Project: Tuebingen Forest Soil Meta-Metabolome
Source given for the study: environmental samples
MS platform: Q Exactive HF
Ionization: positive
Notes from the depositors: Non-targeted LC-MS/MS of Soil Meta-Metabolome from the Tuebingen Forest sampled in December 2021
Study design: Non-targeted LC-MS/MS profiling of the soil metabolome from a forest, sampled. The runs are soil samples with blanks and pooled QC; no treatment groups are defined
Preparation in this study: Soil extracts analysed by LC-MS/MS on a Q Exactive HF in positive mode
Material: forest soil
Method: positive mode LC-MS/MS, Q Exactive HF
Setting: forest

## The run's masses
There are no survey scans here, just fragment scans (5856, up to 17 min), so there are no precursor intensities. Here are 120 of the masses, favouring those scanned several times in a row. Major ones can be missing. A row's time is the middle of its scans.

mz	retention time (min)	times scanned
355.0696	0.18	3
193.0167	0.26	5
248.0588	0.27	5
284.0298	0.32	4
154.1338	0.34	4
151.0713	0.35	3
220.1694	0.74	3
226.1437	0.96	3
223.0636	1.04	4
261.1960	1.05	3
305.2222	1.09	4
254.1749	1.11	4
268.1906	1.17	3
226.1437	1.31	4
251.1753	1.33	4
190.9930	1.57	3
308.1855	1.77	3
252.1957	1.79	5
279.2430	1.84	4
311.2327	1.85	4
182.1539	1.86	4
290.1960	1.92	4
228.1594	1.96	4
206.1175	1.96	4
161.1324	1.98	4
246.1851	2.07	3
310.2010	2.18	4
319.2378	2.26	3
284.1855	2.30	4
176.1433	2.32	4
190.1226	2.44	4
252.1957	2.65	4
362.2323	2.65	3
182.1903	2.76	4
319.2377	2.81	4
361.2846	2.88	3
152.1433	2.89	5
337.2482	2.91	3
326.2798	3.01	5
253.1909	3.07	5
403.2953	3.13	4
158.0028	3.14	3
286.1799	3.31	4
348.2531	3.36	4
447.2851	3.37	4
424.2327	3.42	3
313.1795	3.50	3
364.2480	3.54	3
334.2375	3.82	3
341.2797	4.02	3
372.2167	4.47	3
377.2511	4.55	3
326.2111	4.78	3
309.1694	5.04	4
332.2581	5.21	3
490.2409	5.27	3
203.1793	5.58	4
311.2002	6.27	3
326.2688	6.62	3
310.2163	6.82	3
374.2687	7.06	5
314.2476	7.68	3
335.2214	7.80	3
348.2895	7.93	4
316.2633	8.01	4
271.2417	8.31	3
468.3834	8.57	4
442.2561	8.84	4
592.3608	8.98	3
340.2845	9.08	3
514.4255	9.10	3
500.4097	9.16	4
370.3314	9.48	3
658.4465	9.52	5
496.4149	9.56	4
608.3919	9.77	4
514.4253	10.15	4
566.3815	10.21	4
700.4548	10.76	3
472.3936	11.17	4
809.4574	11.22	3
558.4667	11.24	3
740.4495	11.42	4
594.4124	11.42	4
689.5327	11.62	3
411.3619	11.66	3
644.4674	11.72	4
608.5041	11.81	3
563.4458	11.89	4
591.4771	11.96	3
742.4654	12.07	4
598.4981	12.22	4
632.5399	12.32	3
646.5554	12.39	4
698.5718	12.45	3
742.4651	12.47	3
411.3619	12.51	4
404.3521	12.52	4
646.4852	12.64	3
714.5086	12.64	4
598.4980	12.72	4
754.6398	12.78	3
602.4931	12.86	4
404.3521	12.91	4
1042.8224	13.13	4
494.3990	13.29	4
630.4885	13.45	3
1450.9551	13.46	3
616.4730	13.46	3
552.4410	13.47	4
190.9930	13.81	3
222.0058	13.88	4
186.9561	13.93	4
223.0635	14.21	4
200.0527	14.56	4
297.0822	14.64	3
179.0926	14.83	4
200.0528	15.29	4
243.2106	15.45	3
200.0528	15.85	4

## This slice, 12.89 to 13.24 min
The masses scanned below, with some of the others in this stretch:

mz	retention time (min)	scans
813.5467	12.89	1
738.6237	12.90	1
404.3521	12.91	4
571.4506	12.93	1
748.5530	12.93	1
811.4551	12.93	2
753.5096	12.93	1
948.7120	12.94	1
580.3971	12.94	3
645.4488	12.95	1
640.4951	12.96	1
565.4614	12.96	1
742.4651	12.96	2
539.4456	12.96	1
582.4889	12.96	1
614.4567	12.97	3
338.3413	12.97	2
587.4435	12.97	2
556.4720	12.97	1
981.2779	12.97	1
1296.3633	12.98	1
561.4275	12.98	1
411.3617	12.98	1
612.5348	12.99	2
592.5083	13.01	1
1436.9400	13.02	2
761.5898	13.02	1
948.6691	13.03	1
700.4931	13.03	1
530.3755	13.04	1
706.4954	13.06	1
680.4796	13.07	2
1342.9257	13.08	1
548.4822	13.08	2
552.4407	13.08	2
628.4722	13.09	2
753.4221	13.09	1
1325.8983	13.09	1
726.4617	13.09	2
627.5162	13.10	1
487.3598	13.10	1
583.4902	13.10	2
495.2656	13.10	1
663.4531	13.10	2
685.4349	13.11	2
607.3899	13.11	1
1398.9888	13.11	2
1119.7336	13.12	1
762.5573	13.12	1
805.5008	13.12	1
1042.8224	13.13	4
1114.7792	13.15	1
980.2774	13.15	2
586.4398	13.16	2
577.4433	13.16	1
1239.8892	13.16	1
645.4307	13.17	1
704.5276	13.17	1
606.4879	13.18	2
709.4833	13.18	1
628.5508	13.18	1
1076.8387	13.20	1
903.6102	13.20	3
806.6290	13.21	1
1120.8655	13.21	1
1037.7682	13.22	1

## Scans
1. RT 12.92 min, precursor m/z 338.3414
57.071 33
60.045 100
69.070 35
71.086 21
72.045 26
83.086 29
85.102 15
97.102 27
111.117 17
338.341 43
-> Likely formula C22H43NO ([M+H]+, ion C22H44NO+).
Peak assignments: 338.341 C22H44NO+ (precursor); 111.117 C8H15+; 97.102 C7H13+; 85.102 C6H13+; 83.086 C6H11+; 72.045 C3H6NO+; 71.086 C5H11+; 69.070 C5H9+; 60.045 C2H6NO+; 57.071 C4H9+
Ranked candidates for C22H43NO [M+H]+: N-[(E,7R,11R)-3,7,11,15-tetramethylhexadec-2-enyl]acetamide, CC(=O)NCC=C(C)CCCC(C)CCCC(C)CCCC(C)C: 0.28; CCCCCCCCC=CCCCCCCCCCCNC(C)=O (in silico): 0.08; none of these: 0.64

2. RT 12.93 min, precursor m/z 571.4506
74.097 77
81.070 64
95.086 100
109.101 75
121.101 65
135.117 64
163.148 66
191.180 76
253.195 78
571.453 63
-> Likely formula C40H58O2 ([M+H]+, ion C40H59O2+).
Peak assignments: 571.453 C40H59O2+ (precursor); 253.195 C19H25+; 191.180 C14H23+; 163.148 C12H19+; 109.101 C8H13+; 95.086 C7H11+; 81.070 C6H9+

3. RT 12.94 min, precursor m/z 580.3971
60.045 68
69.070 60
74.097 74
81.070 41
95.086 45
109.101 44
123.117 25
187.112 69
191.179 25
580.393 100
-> Small ions: 109.101 C8H13+, 95.086 C7H11+, 81.070 C6H9+.

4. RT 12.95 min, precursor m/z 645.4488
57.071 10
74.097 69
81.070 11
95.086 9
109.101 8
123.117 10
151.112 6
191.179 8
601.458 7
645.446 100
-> Ion formula C40H62NaO5+; adduct and structure open. Another ion of the same compound would help confirm this.

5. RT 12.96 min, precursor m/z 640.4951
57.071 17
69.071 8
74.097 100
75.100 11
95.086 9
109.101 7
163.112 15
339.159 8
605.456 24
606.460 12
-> Ion formula C40H66NO5+; adduct and structure open.
Peak assignments: 605.456 C40H61O4+ (H2O + NH3 lost); 339.159 C21H23O4+; 163.112 C11H15O+; 109.101 C8H13+; 95.086 C7H11+; 69.071 C5H9+; 57.071 C4H9+

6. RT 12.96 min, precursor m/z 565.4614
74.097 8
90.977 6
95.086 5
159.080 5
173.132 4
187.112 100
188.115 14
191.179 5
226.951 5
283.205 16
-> Formula candidates: C38H61O3+, score 0.70. Under C38H61O3+: assigned ions: 283.205 C20H27O+, 191.179 C14H23+, 187.112 C13H15O+, 159.080 C11H11O+, 95.086 C7H11+.

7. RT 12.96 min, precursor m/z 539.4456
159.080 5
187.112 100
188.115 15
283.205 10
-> Formula candidates: C36H59O3+, score 0.80. Top candidate: [M+H]+ of C36H58O3. Under C36H59O3+: peaks explained: 283.205 C20H27O+, 187.112 C13H15O+, 159.080 C11H11O+.

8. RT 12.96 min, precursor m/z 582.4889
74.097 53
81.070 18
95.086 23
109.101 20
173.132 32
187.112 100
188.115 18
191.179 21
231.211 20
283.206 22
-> Small ions: 109.101 C8H13+, 95.086 C7H11+, 81.070 C6H9+.

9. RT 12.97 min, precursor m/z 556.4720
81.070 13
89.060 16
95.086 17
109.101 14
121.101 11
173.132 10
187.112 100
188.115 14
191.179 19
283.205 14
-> Formula candidates: C36H62NO3+, score 0.87. Top candidate: [M+H]+ of C36H61NO3. Under C36H62NO3+: peaks explained: 283.205 C20H27O+, 191.179 C14H23+, 187.112 C13H15O+, 109.101 C8H13+, 95.086 C7H11+, 81.070 C6H9+.

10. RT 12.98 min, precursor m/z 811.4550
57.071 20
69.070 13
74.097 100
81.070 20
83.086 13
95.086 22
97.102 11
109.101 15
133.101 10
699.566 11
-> Small ions: 109.101 C8H13+, 97.102 C7H13+, 95.086 C7H11+, 83.086 C6H11+, 81.070 C6H9+, 74.097 C4H12N+.

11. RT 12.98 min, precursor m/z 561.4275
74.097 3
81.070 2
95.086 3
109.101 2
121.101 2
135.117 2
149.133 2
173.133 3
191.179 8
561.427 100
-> Small ions: 109.101 C8H13+, 95.086 C7H11+, 81.070 C6H9+.

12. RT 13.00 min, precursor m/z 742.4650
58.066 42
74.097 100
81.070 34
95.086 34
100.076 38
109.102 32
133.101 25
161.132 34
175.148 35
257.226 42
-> Small ions: 109.102 C8H13+, 100.076 C5H10NO+, 95.086 C7H11+, 81.070 C6H9+.

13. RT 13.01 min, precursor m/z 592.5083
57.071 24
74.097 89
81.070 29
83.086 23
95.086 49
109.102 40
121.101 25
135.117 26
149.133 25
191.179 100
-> Small ions: 109.102 C8H13+, 95.086 C7H11+.

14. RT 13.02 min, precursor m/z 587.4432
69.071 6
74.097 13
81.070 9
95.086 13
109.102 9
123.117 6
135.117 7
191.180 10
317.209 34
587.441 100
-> Small ions: 109.102 C8H13+, 95.086 C7H11+, 81.070 C6H9+.

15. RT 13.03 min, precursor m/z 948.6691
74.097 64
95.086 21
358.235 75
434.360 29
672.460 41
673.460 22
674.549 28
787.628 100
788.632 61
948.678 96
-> Small ions: 95.086 C7H11+.

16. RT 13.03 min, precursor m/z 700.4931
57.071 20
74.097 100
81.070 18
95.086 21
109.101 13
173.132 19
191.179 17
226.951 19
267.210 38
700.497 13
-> Small ions: 109.101 C8H13+, 95.086 C7H11+, 81.070 C6H9+, 74.097 C4H12N+.

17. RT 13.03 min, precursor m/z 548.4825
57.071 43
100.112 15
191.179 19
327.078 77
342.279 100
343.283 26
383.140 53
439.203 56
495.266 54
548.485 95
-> Small ions: 100.112 C6H14N+.

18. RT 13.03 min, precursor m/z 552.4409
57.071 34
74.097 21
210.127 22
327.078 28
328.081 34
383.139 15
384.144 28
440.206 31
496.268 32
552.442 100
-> Small ions: 74.097 C4H12N+.

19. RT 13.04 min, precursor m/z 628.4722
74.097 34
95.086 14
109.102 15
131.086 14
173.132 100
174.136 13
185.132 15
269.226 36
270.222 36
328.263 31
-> Best ion formula, uncertain: C42H62NO3+. Another ion of the same compound would help confirm this.
Peak assignments: 328.263 C22H34NO+; 270.222 C19H28N+; 269.226 C20H29+; 109.102 C8H13+; 95.086 C7H11+; 74.097 C4H12N+

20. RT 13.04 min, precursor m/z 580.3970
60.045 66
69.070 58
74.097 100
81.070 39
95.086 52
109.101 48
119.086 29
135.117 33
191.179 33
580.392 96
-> Small ions: 119.086 C9H11+, 109.101 C8H13+, 95.086 C7H11+, 81.070 C6H9+.

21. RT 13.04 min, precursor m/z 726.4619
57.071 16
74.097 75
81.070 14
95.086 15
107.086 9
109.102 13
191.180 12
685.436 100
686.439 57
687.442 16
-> Small ions: 109.102 C8H13+, 107.086 C8H11+, 95.086 C7H11+, 81.070 C6H9+.

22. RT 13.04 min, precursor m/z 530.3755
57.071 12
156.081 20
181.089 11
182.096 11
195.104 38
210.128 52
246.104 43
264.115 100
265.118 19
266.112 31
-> Small ions: 156.081 C11H10N+.

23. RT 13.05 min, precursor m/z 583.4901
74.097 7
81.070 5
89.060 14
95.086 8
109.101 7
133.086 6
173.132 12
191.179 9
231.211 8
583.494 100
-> Small ions: 109.101 C8H13+, 95.086 C7H11+, 89.060 C4H9O2+. Often a marker: 89.060 (polyethylene glycol unit); isomers are possible.

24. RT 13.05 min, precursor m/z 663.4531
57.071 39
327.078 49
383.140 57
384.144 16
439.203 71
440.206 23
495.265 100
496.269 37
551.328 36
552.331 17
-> Level 3: C42H63O4P | [M+H]+ | Tris(2,4-di-tert-butylphenyl)phosphate or isomer | CC(C)(C)c1ccc(OP(=O)(Oc2ccc(C(C)(C)C)cc2C(C)(C)C)Oc2ccc(C(C)(C)C)cc2C(C)(C)C)c(C(C)(C)C)c1.
Peak assignments: 551.328 C34H48O4P+ (C8H16 lost); 495.265 C30H40O4P+ (C12H24 lost); 439.203 C26H32O4P+; 383.140 C22H24O4P+; 327.078 C18H16O4P+

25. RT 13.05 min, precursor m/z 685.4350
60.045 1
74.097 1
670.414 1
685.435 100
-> Comes out with scan 24, and together they fit one molecule, C42H63O4P, as [M+H]+ there and [M+Na]+ here. So this ion is probably C42H63NaO4P+.

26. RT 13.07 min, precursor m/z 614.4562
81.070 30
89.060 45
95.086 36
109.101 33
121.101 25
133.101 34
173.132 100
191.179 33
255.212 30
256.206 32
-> Small ions: 109.101 C8H13+, 95.086 C7H11+, 89.060 C4H9O2+. Often a marker: 89.060 (polyethylene glycol unit); isomers are possible.

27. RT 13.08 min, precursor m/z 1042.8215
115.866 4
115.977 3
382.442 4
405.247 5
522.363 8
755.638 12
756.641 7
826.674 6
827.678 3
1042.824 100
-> Unassigned.

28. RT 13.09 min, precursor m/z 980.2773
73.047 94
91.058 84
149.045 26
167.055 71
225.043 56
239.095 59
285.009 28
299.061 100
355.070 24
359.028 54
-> Reads as siloxane background ion.

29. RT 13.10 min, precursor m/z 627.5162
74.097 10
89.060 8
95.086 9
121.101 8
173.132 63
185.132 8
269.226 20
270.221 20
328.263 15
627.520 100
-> Small ions: 95.086 C7H11+, 89.060 C4H9O2+, 74.097 C4H12N+.

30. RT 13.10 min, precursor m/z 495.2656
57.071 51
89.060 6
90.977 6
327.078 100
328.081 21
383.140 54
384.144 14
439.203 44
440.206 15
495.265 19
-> Ion formula C30H40O4P+; adduct and structure open. May be an in-source fragment.
Peak assignments: 495.265 C30H40O4P+ (precursor); 439.203 C26H32O4P+ (C4H8 lost); 383.140 C22H24O4P+ (C8H16 lost); 327.078 C18H16O4P+ (C12H24 lost); 57.071 C4H9+

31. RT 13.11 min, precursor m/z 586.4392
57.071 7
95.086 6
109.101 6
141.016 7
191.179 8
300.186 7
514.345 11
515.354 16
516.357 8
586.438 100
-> Small ions: 109.101 C8H13+, 95.086 C7H11+.

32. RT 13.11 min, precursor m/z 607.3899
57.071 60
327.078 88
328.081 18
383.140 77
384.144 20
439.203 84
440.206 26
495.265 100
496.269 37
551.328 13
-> Likely formula C38H55O4P ([M+H]+, ion C38H56O4P+).
Peak assignments: 551.328 C34H48O4P+ (C4H8 lost); 495.265 C30H40O4P+ (C8H16 lost); 439.203 C26H32O4P+ (C12H24 lost); 383.140 C22H24O4P+; 327.078 C18H16O4P+; 57.071 C4H9+
Ranked candidates for C38H55O4P [M+H]+: CC(C)(C)c1ccc(OP(=O)(Oc2ccc(C(C)(C)C)cc2C(C)(C)C)Oc2ccc(C(C)(C)C)cc2C(C)(C)C)cc1 (in silico): 0.15; (2-tert-butylphenyl) bis(2,4-ditert-butylphenyl) phosphate, CC(C)(C)c1ccc(OP(=O)(Oc2ccccc2C(C)(C)C)Oc2ccc(C(C)(C)C)cc2C(C)(C)C)c(C(C)(C)C)c1: 0.14; none of these: 0.71

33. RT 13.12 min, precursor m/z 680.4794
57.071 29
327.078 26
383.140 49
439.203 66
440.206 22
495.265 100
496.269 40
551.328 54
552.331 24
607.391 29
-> Comes out with scan 24, and the two masses fit one molecule, C42H63O4P, as [M+H]+ there and [M+NH4]+ here. [M+NH4]+ of C42H63O4P, probably Tris(2,4-di-tert-butylphenyl)phosphate, CC(C)(C)c1ccc(OP(=O)(Oc2ccc(C(C)(C)C)cc2C(C)(C)C)Oc2ccc(C(C)(C)C)cc2C(C)(C)C)c(C(C)(C)C)c1.
Peak assignments: 607.391 C38H56O4P+ (C4H11N lost); 551.328 C34H48O4P+ (C8H19N lost); 495.265 C30H40O4P+ (C12H27N lost); 439.203 C26H32O4P+; 383.140 C22H24O4P+; 327.078 C18H16O4P+; 57.071 C4H9+ (piece *C(C)(C)C)
Ranked candidates for C42H63O4P [M+NH4]+: Tris(2,4-di-tert-butylphenyl)phosphate, CC(C)(C)c1ccc(OP(=O)(Oc2ccc(C(C)(C)C)cc2C(C)(C)C)Oc2ccc(C(C)(C)C)cc2C(C)(C)C)c(C(C)(C)C)c1: 0.84; none of these: 0.16

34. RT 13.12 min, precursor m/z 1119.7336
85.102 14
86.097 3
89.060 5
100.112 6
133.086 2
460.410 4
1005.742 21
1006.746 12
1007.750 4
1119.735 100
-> Small ions: 100.112 C6H14N+, 89.060 C4H9O2+, 86.097 C5H12N+, 85.102 C6H13+. Often a marker: 89.060 (polyethylene glycol unit); isomers are possible.

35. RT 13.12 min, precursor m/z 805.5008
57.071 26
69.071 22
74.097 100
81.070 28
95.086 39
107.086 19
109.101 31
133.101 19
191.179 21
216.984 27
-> Small ions: 109.101 C8H13+, 107.086 C8H11+, 95.086 C7H11+, 81.070 C6H9+.

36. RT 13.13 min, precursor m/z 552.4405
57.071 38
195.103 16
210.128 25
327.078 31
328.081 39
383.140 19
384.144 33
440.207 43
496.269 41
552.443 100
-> No annotation.

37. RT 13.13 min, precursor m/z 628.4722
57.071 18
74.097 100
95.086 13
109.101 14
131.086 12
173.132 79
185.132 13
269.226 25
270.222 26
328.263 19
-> Best ion formula, uncertain: C42H62NO3+. Another ion of the same compound would help confirm this.
Peak assignments: 328.263 C22H34NO+; 270.222 C19H28N+; 269.226 C20H29+; 109.101 C8H13+; 95.086 C7H11+; 74.097 C4H12N+; 57.071 C4H9+

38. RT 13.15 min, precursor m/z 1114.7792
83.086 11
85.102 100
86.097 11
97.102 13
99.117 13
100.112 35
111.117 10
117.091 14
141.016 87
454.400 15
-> Small ions: 117.091 C6H13O2+, 111.117 C8H15+, 100.112 C6H14N+, 99.117 C7H15+, 97.102 C7H13+, 86.097 C5H12N+, 85.102 C6H13+, 83.086 C6H11+.

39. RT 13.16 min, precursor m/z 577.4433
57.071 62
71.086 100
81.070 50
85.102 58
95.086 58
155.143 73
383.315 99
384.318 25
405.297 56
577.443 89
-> Best ion formula, uncertain: C33H62NaO6+.
Peak assignments: 577.443 C33H62NaO6+ (precursor); 405.297 C23H42NaO4+ (C10H20O2 lost); 383.315 C23H43O4+ (C10H19NaO2 lost); 155.143 C10H19O+; 95.086 C7H11+; 85.102 C6H13+; 81.070 C6H9+; 71.086 C5H11+; 57.071 C4H9+

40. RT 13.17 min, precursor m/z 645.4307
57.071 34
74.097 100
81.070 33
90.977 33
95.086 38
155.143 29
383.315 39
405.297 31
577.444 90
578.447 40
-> Small ions: 155.143 C10H19O+, 95.086 C7H11+.

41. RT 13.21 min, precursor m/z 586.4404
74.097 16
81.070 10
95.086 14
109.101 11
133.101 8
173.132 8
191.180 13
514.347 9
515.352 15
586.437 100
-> Small ions: 109.101 C8H13+, 95.086 C7H11+, 81.070 C6H9+, 74.097 C4H12N+.

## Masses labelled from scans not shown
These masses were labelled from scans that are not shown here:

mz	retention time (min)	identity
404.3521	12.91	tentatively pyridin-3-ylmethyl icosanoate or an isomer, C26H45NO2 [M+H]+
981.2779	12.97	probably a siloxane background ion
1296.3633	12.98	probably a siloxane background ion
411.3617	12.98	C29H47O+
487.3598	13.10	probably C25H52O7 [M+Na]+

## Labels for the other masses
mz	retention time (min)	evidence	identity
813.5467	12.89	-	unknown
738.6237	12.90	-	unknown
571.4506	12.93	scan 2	probably C40H58O2 [M+H]+
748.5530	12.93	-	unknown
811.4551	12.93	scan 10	unknown
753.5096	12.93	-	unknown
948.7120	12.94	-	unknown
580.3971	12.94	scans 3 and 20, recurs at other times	unknown (perhaps background, or a peak's tail)
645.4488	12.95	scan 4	probably C40H62NaO5+
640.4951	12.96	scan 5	C40H66NO5+
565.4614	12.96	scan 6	unknown
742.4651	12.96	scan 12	unknown
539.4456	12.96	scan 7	unknown
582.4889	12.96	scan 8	unknown
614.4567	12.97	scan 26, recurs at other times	unknown (perhaps background, or a peak's tail)
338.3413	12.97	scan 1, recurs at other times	probably C22H43NO [M+H]+ (perhaps background, or a peak's tail)
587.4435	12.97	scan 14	unknown
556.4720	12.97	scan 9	unknown
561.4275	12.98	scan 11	unknown
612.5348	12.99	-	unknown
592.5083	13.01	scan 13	unknown
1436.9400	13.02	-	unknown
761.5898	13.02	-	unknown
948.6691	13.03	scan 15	unknown
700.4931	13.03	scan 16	unknown
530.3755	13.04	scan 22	unknown
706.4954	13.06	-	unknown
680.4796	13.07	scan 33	likely Tris(2,4-di-tert-butylphenyl)phosphate, C42H63O4P [M+NH4]+, usually a lab contaminant
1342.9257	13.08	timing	probably [2M+NH4]+ of the molecule that gives 680.4796 (likely Tris(2,4-di-tert-butylphenyl)phosphate), usually a lab contaminant
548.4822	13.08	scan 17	unknown
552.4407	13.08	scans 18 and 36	unknown
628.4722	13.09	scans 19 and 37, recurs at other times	tentatively C42H62NO3+ (perhaps background, or a peak's tail)
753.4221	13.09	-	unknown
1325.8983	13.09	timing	probably [2M+H]+ of the molecule that gives 680.4796 (likely Tris(2,4-di-tert-butylphenyl)phosphate), usually a lab contaminant
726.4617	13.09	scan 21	unknown
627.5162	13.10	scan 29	unknown
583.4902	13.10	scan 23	unknown
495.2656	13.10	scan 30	C30H40O4P+
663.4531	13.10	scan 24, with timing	probably [M+H]+ of the molecule that gives 680.4796 (likely Tris(2,4-di-tert-butylphenyl)phosphate), usually a lab contaminant
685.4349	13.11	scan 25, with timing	probably [M+Na]+ of the molecule that gives 680.4796 (likely Tris(2,4-di-tert-butylphenyl)phosphate), usually a lab contaminant
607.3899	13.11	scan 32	probably C38H55O4P [M+H]+
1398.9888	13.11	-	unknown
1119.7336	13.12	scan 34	unknown
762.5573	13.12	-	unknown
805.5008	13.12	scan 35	unknown
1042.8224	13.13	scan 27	unknown
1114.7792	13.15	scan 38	unknown
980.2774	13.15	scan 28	probably a siloxane background ion
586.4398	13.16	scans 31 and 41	unknown
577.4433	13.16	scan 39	tentatively C33H62NaO6+
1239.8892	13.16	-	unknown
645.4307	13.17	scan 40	unknown
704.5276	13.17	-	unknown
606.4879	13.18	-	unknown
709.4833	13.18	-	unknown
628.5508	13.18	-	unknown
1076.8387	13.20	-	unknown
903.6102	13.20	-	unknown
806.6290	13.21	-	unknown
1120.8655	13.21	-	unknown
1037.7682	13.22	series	probably an ethoxylated polymer, one of a series with steps of C2H4O

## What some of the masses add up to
- At 13.07 min, 5 masses probably come from one molecule, likely Tris(2,4-di-tert-butylphenyl)phosphate (C42H63O4P), usually a lab contaminant: 680.4796 [M+NH4]+, 663.4531 [M+H]+, 685.4349 [M+Na]+, 1325.8983 [2M+H]+ and 1342.9257 [2M+NH4]+.